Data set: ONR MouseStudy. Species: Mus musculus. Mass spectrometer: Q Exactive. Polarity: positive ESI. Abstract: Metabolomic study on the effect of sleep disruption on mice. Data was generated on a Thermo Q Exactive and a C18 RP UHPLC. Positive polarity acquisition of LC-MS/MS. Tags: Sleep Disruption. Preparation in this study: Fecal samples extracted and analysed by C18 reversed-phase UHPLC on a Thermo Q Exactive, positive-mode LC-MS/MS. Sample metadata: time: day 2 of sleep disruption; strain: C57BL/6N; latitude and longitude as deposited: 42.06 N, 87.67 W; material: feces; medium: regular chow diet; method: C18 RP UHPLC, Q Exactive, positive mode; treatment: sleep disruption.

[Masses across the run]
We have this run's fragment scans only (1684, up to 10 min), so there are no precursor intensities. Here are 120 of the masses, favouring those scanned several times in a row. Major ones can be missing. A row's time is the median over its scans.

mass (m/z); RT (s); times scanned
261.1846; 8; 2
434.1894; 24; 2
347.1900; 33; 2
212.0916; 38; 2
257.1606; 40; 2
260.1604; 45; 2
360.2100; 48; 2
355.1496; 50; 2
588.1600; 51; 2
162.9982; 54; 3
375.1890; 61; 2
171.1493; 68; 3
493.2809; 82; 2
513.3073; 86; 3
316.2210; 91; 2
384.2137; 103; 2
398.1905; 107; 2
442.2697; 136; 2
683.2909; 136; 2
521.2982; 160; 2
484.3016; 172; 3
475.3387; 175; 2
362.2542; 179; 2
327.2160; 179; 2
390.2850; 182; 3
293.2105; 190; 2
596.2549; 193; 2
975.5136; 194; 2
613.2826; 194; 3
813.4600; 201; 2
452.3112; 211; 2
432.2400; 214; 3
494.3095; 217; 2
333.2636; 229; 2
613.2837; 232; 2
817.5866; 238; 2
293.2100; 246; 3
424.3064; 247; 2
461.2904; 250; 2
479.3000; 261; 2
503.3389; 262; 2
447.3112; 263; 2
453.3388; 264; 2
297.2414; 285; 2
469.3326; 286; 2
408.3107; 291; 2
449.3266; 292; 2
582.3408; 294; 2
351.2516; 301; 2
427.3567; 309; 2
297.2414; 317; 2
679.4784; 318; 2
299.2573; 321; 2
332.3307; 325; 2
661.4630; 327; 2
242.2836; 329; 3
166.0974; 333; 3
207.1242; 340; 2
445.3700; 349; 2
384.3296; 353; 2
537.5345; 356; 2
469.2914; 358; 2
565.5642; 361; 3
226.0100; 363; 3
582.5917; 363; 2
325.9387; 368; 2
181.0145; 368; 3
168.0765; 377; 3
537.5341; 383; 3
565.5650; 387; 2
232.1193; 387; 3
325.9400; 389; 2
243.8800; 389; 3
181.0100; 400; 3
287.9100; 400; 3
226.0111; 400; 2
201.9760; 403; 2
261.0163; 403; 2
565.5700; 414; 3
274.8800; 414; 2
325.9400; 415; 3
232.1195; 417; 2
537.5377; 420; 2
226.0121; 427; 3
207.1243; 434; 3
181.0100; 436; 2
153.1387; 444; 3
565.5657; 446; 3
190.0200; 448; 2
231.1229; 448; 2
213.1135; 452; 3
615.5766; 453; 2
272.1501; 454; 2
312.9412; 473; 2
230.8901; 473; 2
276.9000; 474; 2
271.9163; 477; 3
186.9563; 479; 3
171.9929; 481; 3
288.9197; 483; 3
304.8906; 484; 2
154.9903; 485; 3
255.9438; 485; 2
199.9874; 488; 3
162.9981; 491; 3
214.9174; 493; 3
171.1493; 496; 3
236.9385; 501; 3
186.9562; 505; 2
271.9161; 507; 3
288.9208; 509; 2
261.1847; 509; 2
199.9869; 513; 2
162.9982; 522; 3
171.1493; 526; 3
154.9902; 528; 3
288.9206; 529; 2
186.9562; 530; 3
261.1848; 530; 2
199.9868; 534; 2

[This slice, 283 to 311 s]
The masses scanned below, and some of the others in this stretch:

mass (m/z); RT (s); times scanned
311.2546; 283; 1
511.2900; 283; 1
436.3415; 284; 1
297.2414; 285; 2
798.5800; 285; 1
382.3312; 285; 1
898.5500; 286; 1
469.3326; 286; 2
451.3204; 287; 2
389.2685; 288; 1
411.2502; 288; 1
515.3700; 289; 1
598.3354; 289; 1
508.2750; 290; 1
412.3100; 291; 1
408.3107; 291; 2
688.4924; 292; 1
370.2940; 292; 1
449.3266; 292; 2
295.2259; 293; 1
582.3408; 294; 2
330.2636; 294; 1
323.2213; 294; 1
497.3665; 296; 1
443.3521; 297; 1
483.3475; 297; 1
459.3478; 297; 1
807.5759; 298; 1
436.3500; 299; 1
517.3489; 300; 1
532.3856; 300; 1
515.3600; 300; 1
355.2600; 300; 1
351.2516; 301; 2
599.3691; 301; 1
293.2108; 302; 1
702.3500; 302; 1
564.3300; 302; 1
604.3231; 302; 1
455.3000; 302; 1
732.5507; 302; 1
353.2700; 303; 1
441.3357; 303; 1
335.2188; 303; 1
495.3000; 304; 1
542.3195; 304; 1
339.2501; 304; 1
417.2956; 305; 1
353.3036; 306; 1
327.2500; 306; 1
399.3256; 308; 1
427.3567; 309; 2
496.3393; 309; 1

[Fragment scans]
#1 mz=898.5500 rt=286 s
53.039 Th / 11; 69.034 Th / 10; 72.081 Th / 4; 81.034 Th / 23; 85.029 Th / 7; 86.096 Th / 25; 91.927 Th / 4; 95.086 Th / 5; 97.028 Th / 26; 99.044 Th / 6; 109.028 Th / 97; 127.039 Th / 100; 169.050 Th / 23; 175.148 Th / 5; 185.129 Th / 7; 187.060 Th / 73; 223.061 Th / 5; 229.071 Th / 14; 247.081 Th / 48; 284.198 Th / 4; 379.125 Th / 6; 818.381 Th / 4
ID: Tentative composition C47H80NO15+. Confidence 0.66.
Peak assignments: 53.039 C4H5+; 69.034 C4H5O+; 81.034 C5H5O+; 85.029 C4H5O2+; 95.086 C7H11+; 97.028 C5H5O2+; 99.044 C5H7O2+; 109.028 C6H5O2+; 127.039 C6H7O3+; 169.050 C8H9O4+; 175.148 C13H19+; 187.060 C8H11O5+; 223.061 C11H11O5+; 229.071 C10H13O6+; 247.081 C10H15O7+; 379.125 C15H23O11+

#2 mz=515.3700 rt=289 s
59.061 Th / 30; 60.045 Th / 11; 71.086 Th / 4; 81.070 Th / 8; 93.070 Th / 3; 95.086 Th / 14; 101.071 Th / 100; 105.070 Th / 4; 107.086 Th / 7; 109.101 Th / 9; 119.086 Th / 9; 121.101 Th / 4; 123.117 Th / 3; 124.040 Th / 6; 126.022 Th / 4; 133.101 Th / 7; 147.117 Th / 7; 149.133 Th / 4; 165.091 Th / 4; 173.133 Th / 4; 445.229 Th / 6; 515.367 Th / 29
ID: Candidate ion formulas, none certain: C27H51N2O7+, score 0.11. Low-mass fragments fit 147.117 C11H15+, 133.101 C10H13+, 124.040 C6H6NO2+, 119.086 C9H11+, 109.101 C8H13+, 107.086 C8H11+, 101.071 C4H9N2O+, 95.086 C7H11+, 81.070 C6H9+, 60.045 C2H6NO+, 59.061 C2H7N2+.

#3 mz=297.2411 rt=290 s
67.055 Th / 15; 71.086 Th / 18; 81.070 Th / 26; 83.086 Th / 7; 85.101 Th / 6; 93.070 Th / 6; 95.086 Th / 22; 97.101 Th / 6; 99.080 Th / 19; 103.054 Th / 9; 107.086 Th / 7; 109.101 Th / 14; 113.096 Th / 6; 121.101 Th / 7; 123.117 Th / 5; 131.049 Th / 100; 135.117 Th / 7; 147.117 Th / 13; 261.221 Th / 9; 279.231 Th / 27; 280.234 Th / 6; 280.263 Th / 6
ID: Composition C18H33O3+; not identified further. Confidence 1.00.
Peak assignments: 67.055 C5H7+; 71.086 C5H11+; 81.070 C6H9+; 83.086 C6H11+; 85.101 C6H13+; 93.070 C7H9+; 95.086 C7H11+; 97.101 C7H13+; 99.080 C6H11O+ loss of C12H22O2; 103.054 C8H7+; 107.086 C8H11+ loss of C10H22O3; 109.101 C8H13+ loss of C10H20O3; 113.096 C7H13O+ loss of C11H20O2; 121.101 C9H13+ loss of C9H20O3; 123.117 C9H15+ loss of C9H18O3; 135.117 C10H15+ loss of C8H18O3; 147.117 C11H15+; 261.221 C18H29O+ loss of 2 H2O; 279.231 C18H31O2+ loss of H2O

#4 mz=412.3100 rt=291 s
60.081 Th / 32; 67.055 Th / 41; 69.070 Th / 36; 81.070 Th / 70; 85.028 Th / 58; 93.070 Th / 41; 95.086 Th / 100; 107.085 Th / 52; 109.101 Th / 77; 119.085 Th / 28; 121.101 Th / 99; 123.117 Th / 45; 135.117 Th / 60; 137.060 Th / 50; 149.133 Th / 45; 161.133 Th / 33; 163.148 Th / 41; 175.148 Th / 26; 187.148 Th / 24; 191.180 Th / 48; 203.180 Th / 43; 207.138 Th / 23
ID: Low-mass fragments fit 163.148 C12H19+, 161.133 C12H17+, 149.133 C11H17+, 135.117 C10H15+, 123.117 C9H15+, 121.101 C9H13+, 119.085 C9H11+, 109.101 C8H13+, 107.085 C8H11+, 95.086 C7H11+, 93.070 C7H9+, 85.028 C4H5O2+, 81.070 C6H9+, 69.070 C5H9+, 67.055 C5H7+, 60.081 C3H10N+.

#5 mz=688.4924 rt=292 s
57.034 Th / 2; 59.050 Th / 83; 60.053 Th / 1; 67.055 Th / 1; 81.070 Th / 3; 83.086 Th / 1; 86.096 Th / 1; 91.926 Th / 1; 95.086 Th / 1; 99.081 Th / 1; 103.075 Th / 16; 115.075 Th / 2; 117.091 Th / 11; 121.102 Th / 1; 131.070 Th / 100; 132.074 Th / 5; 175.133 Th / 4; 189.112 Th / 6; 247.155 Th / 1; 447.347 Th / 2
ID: Candidate ion formulas, none certain: C37H71NO8P+, score 0.54; C44H66NO5+, score 0.11. The first would be C37H70NO8P as [M+H]+. Assuming C37H71NO8P+: assigned ions: 189.112 C9H17O4+, 175.133 C9H19O3+, 131.070 C6H11O3+, 117.091 C6H13O2+, 103.075 C5H11O2+, 59.050 C3H7O+.

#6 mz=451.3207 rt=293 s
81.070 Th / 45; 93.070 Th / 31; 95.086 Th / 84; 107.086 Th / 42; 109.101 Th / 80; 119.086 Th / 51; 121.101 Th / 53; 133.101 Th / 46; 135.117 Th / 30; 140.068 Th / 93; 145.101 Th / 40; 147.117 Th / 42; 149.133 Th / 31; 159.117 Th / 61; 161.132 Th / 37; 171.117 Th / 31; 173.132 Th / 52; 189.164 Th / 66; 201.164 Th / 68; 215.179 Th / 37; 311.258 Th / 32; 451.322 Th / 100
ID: Composition C30H43O3+; not identified further. Confidence 1.00.
Peak assignments: 81.070 C6H9+; 93.070 C7H9+; 95.086 C7H11+; 107.086 C8H11+; 109.101 C8H13+; 119.086 C9H11+; 121.101 C9H13+; 133.101 C10H13+; 135.117 C10H15+; 145.101 C11H13+; 147.117 C11H15+; 149.133 C11H17+; 159.117 C12H15+; 161.132 C12H17+; 171.117 C13H15+; 173.132 C13H17+; 189.164 C14H21+; 201.164 C15H21+; 215.179 C16H23+; 311.258 C19H35O3+ loss of C11H8; 451.322 precursor

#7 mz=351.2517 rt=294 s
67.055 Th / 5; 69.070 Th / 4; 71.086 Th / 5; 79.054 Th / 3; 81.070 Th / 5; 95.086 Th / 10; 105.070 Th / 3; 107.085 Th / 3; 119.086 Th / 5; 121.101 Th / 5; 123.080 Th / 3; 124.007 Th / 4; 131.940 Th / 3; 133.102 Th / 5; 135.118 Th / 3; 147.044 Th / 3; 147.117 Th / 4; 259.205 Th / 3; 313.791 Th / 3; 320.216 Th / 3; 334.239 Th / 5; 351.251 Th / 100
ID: A weak lead: MG 18:4, C21H34O4, [M+H]+. Confidence 0.59.
Peak assignments: 67.055 C5H7+; 69.070 C5H9+; 71.086 C5H11+; 79.054 C6H7+; 81.070 C6H9+; 95.086 C7H11+; 105.070 C8H9+; 107.085 C8H11+; 119.086 C9H11+; 121.101 C9H13+; 123.080 C8H11O+; 133.102 C10H13+; 135.118 C10H15+; 147.044 C9H7O2+; 147.117 C11H15+; 259.205 C18H27O+ loss of C3H8O3; 351.251 precursor

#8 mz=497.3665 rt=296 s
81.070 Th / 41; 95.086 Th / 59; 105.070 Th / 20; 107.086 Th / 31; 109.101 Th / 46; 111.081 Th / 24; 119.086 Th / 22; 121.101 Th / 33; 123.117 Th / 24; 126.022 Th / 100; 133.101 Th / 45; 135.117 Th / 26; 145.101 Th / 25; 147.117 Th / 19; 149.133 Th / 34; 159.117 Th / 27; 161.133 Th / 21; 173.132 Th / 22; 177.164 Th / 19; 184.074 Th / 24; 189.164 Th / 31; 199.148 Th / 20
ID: Tentative composition C32H49O4+. This scan alone may not settle the call. Confidence 0.89.
Peak assignments: 81.070 C6H9+; 95.086 C7H11+; 105.070 C8H9+; 107.086 C8H11+; 109.101 C8H13+; 111.081 C7H11O+; 119.086 C9H11+; 121.101 C9H13+; 123.117 C9H15+; 133.101 C10H13+; 135.117 C10H15+; 145.101 C11H13+; 147.117 C11H15+; 149.133 C11H17+; 159.117 C12H15+; 161.133 C12H17+; 173.132 C13H17+; 177.164 C13H21+; 189.164 C14H21+; 199.148 C15H19+

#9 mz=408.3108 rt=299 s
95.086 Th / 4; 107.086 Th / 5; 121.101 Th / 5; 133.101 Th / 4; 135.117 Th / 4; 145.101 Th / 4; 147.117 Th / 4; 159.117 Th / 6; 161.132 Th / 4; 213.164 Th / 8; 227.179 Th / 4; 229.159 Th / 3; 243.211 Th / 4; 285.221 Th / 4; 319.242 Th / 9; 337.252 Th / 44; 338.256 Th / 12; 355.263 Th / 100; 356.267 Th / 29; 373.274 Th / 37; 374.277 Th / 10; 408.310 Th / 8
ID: [M+NH4]+ of C24H38O4; a weak lead is 7alpha-hydroxy-3-oxo-5beta-cholan-24-oate, CC(CCC(=O)O)C1CCC2C3C(O)CC4CC(=O)CCC4(C)C3CCC12C or something close to it. Confidence 0.68. Class: Steroids and steroid derivatives.
Peak assignments: 95.086 C7H11+; 107.086 C8H11+; 121.101 C9H13+; 135.117 C10H15+; 147.117 C11H15+; 159.117 C12H15+; 213.164 C16H21+; 319.242 C24H31+; 337.252 C24H33O+; 355.263 C24H35O2+ loss of 2 H2O + NH3; 373.274 C24H37O3+ loss of H2O + NH3; 408.310 precursor
Ranked candidates for C24H38O4 [M+NH4]+: 7alpha-hydroxy-3-oxo-5beta-cholan-24-oate, CC(CCC(=O)O)C1CCC2C3C(O)CC4CC(=O)CCC4(C)C3CCC12C 0.41; 12alpha-hydroxy-3-oxo-5beta-cholan-24-oate, CC(CCC(=O)O)C1CCC2C3CCC4CC(=O)CCC4(C)C3CC(O)C12C 0.24; 3beta-Hydroxy-11-oxo-5beta-cholan-24-oic Acid, CC(CCC(=O)O)C1CCC2C3CCC4CC(O)CCC4(C)C3C(=O)CC12C 0.06; CC(CCC(=O)O)C1CCC2C3CC(=O)C4CC(O)CCC4(C)C3CCC12C 0.05; none of these 0.24

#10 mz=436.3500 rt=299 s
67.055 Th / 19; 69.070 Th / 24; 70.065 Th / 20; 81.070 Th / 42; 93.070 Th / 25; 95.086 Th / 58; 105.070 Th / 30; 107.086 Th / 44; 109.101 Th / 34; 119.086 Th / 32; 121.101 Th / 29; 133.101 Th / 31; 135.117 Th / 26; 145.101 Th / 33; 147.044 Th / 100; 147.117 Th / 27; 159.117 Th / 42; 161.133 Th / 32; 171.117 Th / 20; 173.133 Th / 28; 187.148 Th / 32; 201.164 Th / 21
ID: Low-mass fragments fit 173.133 C13H17+, 171.117 C13H15+, 161.133 C12H17+, 159.117 C12H15+, 147.117 C11H15+, 145.101 C11H13+, 135.117 C10H15+, 133.101 C10H13+, 121.101 C9H13+, 119.086 C9H11+, 109.101 C8H13+, 107.086 C8H11+, 105.070 C8H9+, 95.086 C7H11+, 93.070 C7H9+, 81.070 C6H9+, 70.065 C4H8N+, 69.070 C5H9+, 67.055 C5H7+.

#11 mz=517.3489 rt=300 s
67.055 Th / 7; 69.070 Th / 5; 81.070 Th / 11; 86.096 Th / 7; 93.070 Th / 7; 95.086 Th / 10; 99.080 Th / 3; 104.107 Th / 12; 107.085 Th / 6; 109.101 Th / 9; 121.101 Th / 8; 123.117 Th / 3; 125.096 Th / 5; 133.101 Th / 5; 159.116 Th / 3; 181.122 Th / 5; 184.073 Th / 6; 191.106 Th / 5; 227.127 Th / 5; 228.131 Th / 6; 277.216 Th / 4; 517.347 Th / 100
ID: Candidate ion formulas, none certain: C26H49N2O8+, score 0.16. Low-mass fragments fit 159.116 C12H15+, 133.101 C10H13+, 123.117 C9H15+, 121.101 C9H13+, 109.101 C8H13+, 107.085 C8H11+, 104.107 C5H14NO+, 95.086 C7H11+, 93.070 C7H9+, 86.096 C5H12N+, 81.070 C6H9+, 69.070 C5H9+, 67.055 C5H7+.

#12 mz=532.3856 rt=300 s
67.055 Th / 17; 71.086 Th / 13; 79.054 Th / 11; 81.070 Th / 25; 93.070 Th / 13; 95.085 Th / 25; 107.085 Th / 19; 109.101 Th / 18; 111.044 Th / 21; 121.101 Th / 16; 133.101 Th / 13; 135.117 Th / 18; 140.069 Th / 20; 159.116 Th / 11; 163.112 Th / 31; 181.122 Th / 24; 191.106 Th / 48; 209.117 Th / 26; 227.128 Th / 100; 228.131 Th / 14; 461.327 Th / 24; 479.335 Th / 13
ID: Tentative composition C28H54NO8+. This scan alone may not settle the call. Confidence 0.53.
Peak assignments: 67.055 C5H7+; 71.086 C5H11+; 79.054 C6H7+; 81.070 C6H9+; 93.070 C7H9+; 95.085 C7H11+; 107.085 C8H11+; 109.101 C8H13+; 111.044 C6H7O2+; 121.101 C9H13+; 133.101 C10H13+; 135.117 C10H15+; 159.116 C12H15+; 163.112 C11H15O+; 181.122 C11H17O2+; 191.106 C12H15O2+; 209.117 C12H17O3+; 227.128 C12H19O4+; 461.327 C28H45O5+; 479.335 C28H47O6+ loss of 2 H2O + NH3

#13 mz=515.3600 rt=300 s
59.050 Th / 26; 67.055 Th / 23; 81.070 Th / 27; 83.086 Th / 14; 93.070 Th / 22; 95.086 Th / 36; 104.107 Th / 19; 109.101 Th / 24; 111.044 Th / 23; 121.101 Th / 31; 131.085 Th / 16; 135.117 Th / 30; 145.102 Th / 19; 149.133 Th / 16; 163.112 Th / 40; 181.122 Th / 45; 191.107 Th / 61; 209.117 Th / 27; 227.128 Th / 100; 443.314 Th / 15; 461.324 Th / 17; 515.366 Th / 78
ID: Low-mass fragments fit 149.133 C11H17+, 145.102 C11H13+, 135.117 C10H15+, 131.085 C10H11+, 121.101 C9H13+, 109.101 C8H13+, 104.107 C5H14NO+, 95.086 C7H11+, 93.070 C7H9+, 83.086 C6H11+, 81.070 C6H9+, 67.055 C5H7+, 59.050 C3H7O+.

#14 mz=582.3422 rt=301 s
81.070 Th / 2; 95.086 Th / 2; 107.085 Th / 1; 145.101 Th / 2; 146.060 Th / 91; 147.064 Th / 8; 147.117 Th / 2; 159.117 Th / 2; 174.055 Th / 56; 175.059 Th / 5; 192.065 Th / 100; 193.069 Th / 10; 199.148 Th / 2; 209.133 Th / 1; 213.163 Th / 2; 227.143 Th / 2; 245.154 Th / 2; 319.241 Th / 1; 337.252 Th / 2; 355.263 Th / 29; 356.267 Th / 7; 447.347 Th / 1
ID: Ion C34H48NO7+, likely [M+H]+ of C34H47NO7; structure open. Confidence 0.91. Class: Steroids and steroid derivatives. This scan alone may not settle the call.
Peak assignments: 146.060 C9H8NO+; 174.055 C10H8NO2+; 192.065 C10H10NO3+; 355.263 C24H35O2+
Ranked candidates for C34H47NO7 [M+H]+: CC(CCC(=O)O)C1CCC2C3C(O)CC4CC(OC(=O)CC5C(=O)Nc6ccccc65)CCC4(C)C3CC(O)C12C (in silico) 0.15; none of these 0.85

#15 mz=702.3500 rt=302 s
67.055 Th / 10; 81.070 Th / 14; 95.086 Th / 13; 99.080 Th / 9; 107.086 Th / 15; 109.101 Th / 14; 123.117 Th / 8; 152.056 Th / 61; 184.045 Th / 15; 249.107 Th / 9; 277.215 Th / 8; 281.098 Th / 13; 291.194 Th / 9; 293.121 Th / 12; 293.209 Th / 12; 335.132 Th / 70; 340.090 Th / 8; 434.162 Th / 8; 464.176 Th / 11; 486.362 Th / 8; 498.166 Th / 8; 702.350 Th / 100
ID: Low-mass fragments fit 123.117 C9H15+, 109.101 C8H13+, 107.086 C8H11+, 95.086 C7H11+, 81.070 C6H9+, 67.055 C5H7+.

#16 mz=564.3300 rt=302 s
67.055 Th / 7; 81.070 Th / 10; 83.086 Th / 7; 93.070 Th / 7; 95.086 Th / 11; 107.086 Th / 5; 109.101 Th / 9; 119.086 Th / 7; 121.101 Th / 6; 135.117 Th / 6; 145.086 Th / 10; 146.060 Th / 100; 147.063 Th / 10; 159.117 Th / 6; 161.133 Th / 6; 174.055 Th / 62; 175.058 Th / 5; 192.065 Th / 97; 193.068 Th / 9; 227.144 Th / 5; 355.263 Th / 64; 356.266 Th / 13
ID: Tentative composition C34H46NO6+. Confidence 0.56.
Peak assignments: 67.055 C5H7+; 81.070 C6H9+; 83.086 C6H11+; 93.070 C7H9+; 95.086 C7H11+; 107.086 C8H11+; 109.101 C8H13+; 119.086 C9H11+; 121.101 C9H13+; 135.117 C10H15+; 145.086 C7H13O3+; 146.060 C9H8NO+; 159.117 C12H15+; 161.133 C12H17+; 174.055 C10H8NO2+; 192.065 C10H10NO3+; 227.144 C16H19O+; 355.263 C24H35O2+

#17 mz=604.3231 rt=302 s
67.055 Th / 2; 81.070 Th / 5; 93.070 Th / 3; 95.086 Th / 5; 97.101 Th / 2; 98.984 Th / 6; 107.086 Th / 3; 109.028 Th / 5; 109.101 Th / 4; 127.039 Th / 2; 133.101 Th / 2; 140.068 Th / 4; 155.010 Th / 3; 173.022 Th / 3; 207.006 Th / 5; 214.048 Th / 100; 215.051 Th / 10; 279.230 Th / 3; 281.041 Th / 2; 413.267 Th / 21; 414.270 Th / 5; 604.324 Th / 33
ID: Ion C34H47NNaO7+, likely [M+Na]+ of C34H47NO7; structure open. This scan alone may not settle the call. Confidence 0.76.
Peak assignments: 81.070 C6H9+; 95.086 C7H11+; 109.028 C6H5O2+; 109.101 C8H13+; 214.048 C10H9NNaO3+; 604.324 precursor
Ranked candidates for C34H47NO7 [M+Na]+: CC(CCC(=O)O)C1CCC2C3C(O)CC4CC(OC(=O)CC5C(=O)Nc6ccccc65)CCC4(C)C3CC(O)C12C (in silico) 0.14; none of these 0.86

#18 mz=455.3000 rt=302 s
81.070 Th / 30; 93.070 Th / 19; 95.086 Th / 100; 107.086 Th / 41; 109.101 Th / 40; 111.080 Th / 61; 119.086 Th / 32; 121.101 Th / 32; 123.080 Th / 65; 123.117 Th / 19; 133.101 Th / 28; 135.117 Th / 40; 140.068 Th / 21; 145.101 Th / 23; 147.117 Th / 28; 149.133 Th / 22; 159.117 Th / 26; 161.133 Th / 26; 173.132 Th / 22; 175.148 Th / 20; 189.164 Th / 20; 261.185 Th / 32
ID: Candidate ion formulas, none certain: C25H43O7+, score 0.56. Assuming C25H43O7+: assigned product ions: 261.185 C17H25O2+, 189.164 C14H21+, 175.148 C13H19+, 173.132 C13H17+, 161.133 C12H17+, 159.117 C12H15+, 149.133 C11H17+, 147.117 C11H15+, 145.101 C11H13+, 135.117 C10H15+, 133.101 C10H13+, 123.117 C9H15+, 123.080 C8H11O+, 121.101 C9H13+, 119.086 C9H11+, 111.080 C7H11O+, 109.101 C8H13+, 107.086 C8H11+, 95.086 C7H11+, 93.070 C7H9+, 81.070 C6H9+.

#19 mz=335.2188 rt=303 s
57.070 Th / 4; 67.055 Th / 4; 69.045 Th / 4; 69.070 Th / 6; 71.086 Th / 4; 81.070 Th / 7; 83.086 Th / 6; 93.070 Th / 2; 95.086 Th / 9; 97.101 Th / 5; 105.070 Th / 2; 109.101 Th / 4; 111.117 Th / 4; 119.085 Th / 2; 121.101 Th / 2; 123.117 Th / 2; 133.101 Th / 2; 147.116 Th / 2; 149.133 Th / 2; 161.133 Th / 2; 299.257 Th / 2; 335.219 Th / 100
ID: Ion C18H32NaO4+, likely [M+Na]+ of C18H32O4; structure open. Confidence 0.81.
Peak assignments: 57.070 C4H9+; 67.055 C5H7+; 69.070 C5H9+; 71.086 C5H11+; 81.070 C6H9+; 83.086 C6H11+; 93.070 C7H9+; 95.086 C7H11+; 97.101 C7H13+; 105.070 C8H9+; 109.101 C8H13+; 111.117 C8H15+; 119.085 C9H11+; 121.101 C9H13+; 123.117 C9H15+; 133.101 C10H13+; 147.116 C11H15+; 149.133 C11H17+ loss of C7H15NaO4; 161.133 C12H17+; 335.219 precursor

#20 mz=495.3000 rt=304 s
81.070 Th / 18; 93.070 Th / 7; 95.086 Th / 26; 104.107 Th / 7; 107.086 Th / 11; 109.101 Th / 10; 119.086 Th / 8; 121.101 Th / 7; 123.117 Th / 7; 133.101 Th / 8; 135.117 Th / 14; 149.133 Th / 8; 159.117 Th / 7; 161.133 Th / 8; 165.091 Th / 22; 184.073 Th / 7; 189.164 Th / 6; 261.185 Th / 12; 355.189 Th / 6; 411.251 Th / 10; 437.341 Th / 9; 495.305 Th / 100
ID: Low-mass fragments fit 161.133 C12H17+, 159.117 C12H15+, 149.133 C11H17+, 135.117 C10H15+, 133.101 C10H13+, 123.117 C9H15+, 121.101 C9H13+, 119.086 C9H11+, 109.101 C8H13+, 107.086 C8H11+, 104.107 C5H14NO+, 95.086 C7H11+, 93.070 C7H9+, 81.070 C6H9+.

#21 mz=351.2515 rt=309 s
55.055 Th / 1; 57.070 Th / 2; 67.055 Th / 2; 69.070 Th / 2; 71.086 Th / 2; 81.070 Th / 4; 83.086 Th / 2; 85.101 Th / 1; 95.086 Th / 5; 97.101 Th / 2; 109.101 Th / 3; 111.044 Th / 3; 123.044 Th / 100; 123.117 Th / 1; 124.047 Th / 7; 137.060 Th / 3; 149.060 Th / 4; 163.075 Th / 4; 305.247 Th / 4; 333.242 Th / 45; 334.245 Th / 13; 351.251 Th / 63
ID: Tentative composition C21H35O4+. This scan alone may not settle the call. Confidence 0.88.
Peak assignments: 95.086 C7H11+; 123.044 C7H7O2+; 163.075 C10H11O2+ loss of C11H24O2; 333.242 C21H33O3+ loss of H2O; 351.251 precursor

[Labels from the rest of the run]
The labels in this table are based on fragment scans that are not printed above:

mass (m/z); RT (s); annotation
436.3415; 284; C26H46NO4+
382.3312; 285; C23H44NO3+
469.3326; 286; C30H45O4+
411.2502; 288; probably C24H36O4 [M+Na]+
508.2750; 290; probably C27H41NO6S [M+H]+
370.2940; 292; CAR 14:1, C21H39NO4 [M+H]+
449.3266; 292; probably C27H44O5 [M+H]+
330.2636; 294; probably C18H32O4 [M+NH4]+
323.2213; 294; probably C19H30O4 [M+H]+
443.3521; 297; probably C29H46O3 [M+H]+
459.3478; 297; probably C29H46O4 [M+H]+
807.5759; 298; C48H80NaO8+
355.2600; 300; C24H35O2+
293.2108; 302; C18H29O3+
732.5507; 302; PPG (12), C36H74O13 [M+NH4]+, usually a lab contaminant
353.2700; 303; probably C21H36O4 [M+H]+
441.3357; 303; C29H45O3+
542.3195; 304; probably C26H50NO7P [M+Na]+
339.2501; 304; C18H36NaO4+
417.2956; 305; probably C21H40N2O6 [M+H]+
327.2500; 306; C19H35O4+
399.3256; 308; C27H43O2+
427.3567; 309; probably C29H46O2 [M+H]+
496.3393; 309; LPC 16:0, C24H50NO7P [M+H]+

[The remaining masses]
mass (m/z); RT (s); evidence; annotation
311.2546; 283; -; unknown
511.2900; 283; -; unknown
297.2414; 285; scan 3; C18H33O3+
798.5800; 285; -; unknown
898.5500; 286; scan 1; tentatively C47H80NO15+
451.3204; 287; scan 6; C30H43O3+
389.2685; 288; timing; probably [M+H]+ of the molecule that gives 411.2502 (C24H36O4)
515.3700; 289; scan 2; unknown
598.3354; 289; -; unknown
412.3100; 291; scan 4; unknown
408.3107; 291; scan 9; tentatively 7alpha-hydroxy-3-oxo-5beta-cholan-24-oate or an isomer, C24H38O4 [M+NH4]+
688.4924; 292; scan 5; unknown
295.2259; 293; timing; probably [M+H-H2O]+ of the molecule that gives 330.2636 (C18H32O4)
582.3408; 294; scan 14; probably C34H47NO7 [M+H]+
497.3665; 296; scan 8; tentatively C32H49O4+
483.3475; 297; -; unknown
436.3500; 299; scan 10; unknown
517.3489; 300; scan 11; unknown
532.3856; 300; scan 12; tentatively C28H54NO8+
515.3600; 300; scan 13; unknown
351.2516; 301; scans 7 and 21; tentatively MG 18:4, C21H34O4 [M+H]+
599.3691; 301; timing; probably [M+NH4]+ of the molecule that gives 604.3231 (C34H47NO7)
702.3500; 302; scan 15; unknown
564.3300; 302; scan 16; tentatively C34H46NO6+
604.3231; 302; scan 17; probably C34H47NO7 [M+Na]+
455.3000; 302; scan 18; unknown
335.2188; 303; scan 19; probably C18H32O4 [M+Na]+
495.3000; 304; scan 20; unknown
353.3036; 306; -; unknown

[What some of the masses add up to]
- At 288 s, 2 masses probably come from one molecule, C24H36O4: 411.2502 [M+Na]+ and 389.2685 [M+H]+.
- At 294 s, 2 masses probably come from one molecule, C18H32O4: 330.2636 [M+NH4]+ and 295.2259 [M+H-H2O]+.
- At 302 s, 2 masses probably come from one molecule, C34H47NO7: 604.3231 [M+Na]+ and 599.3691 [M+NH4]+.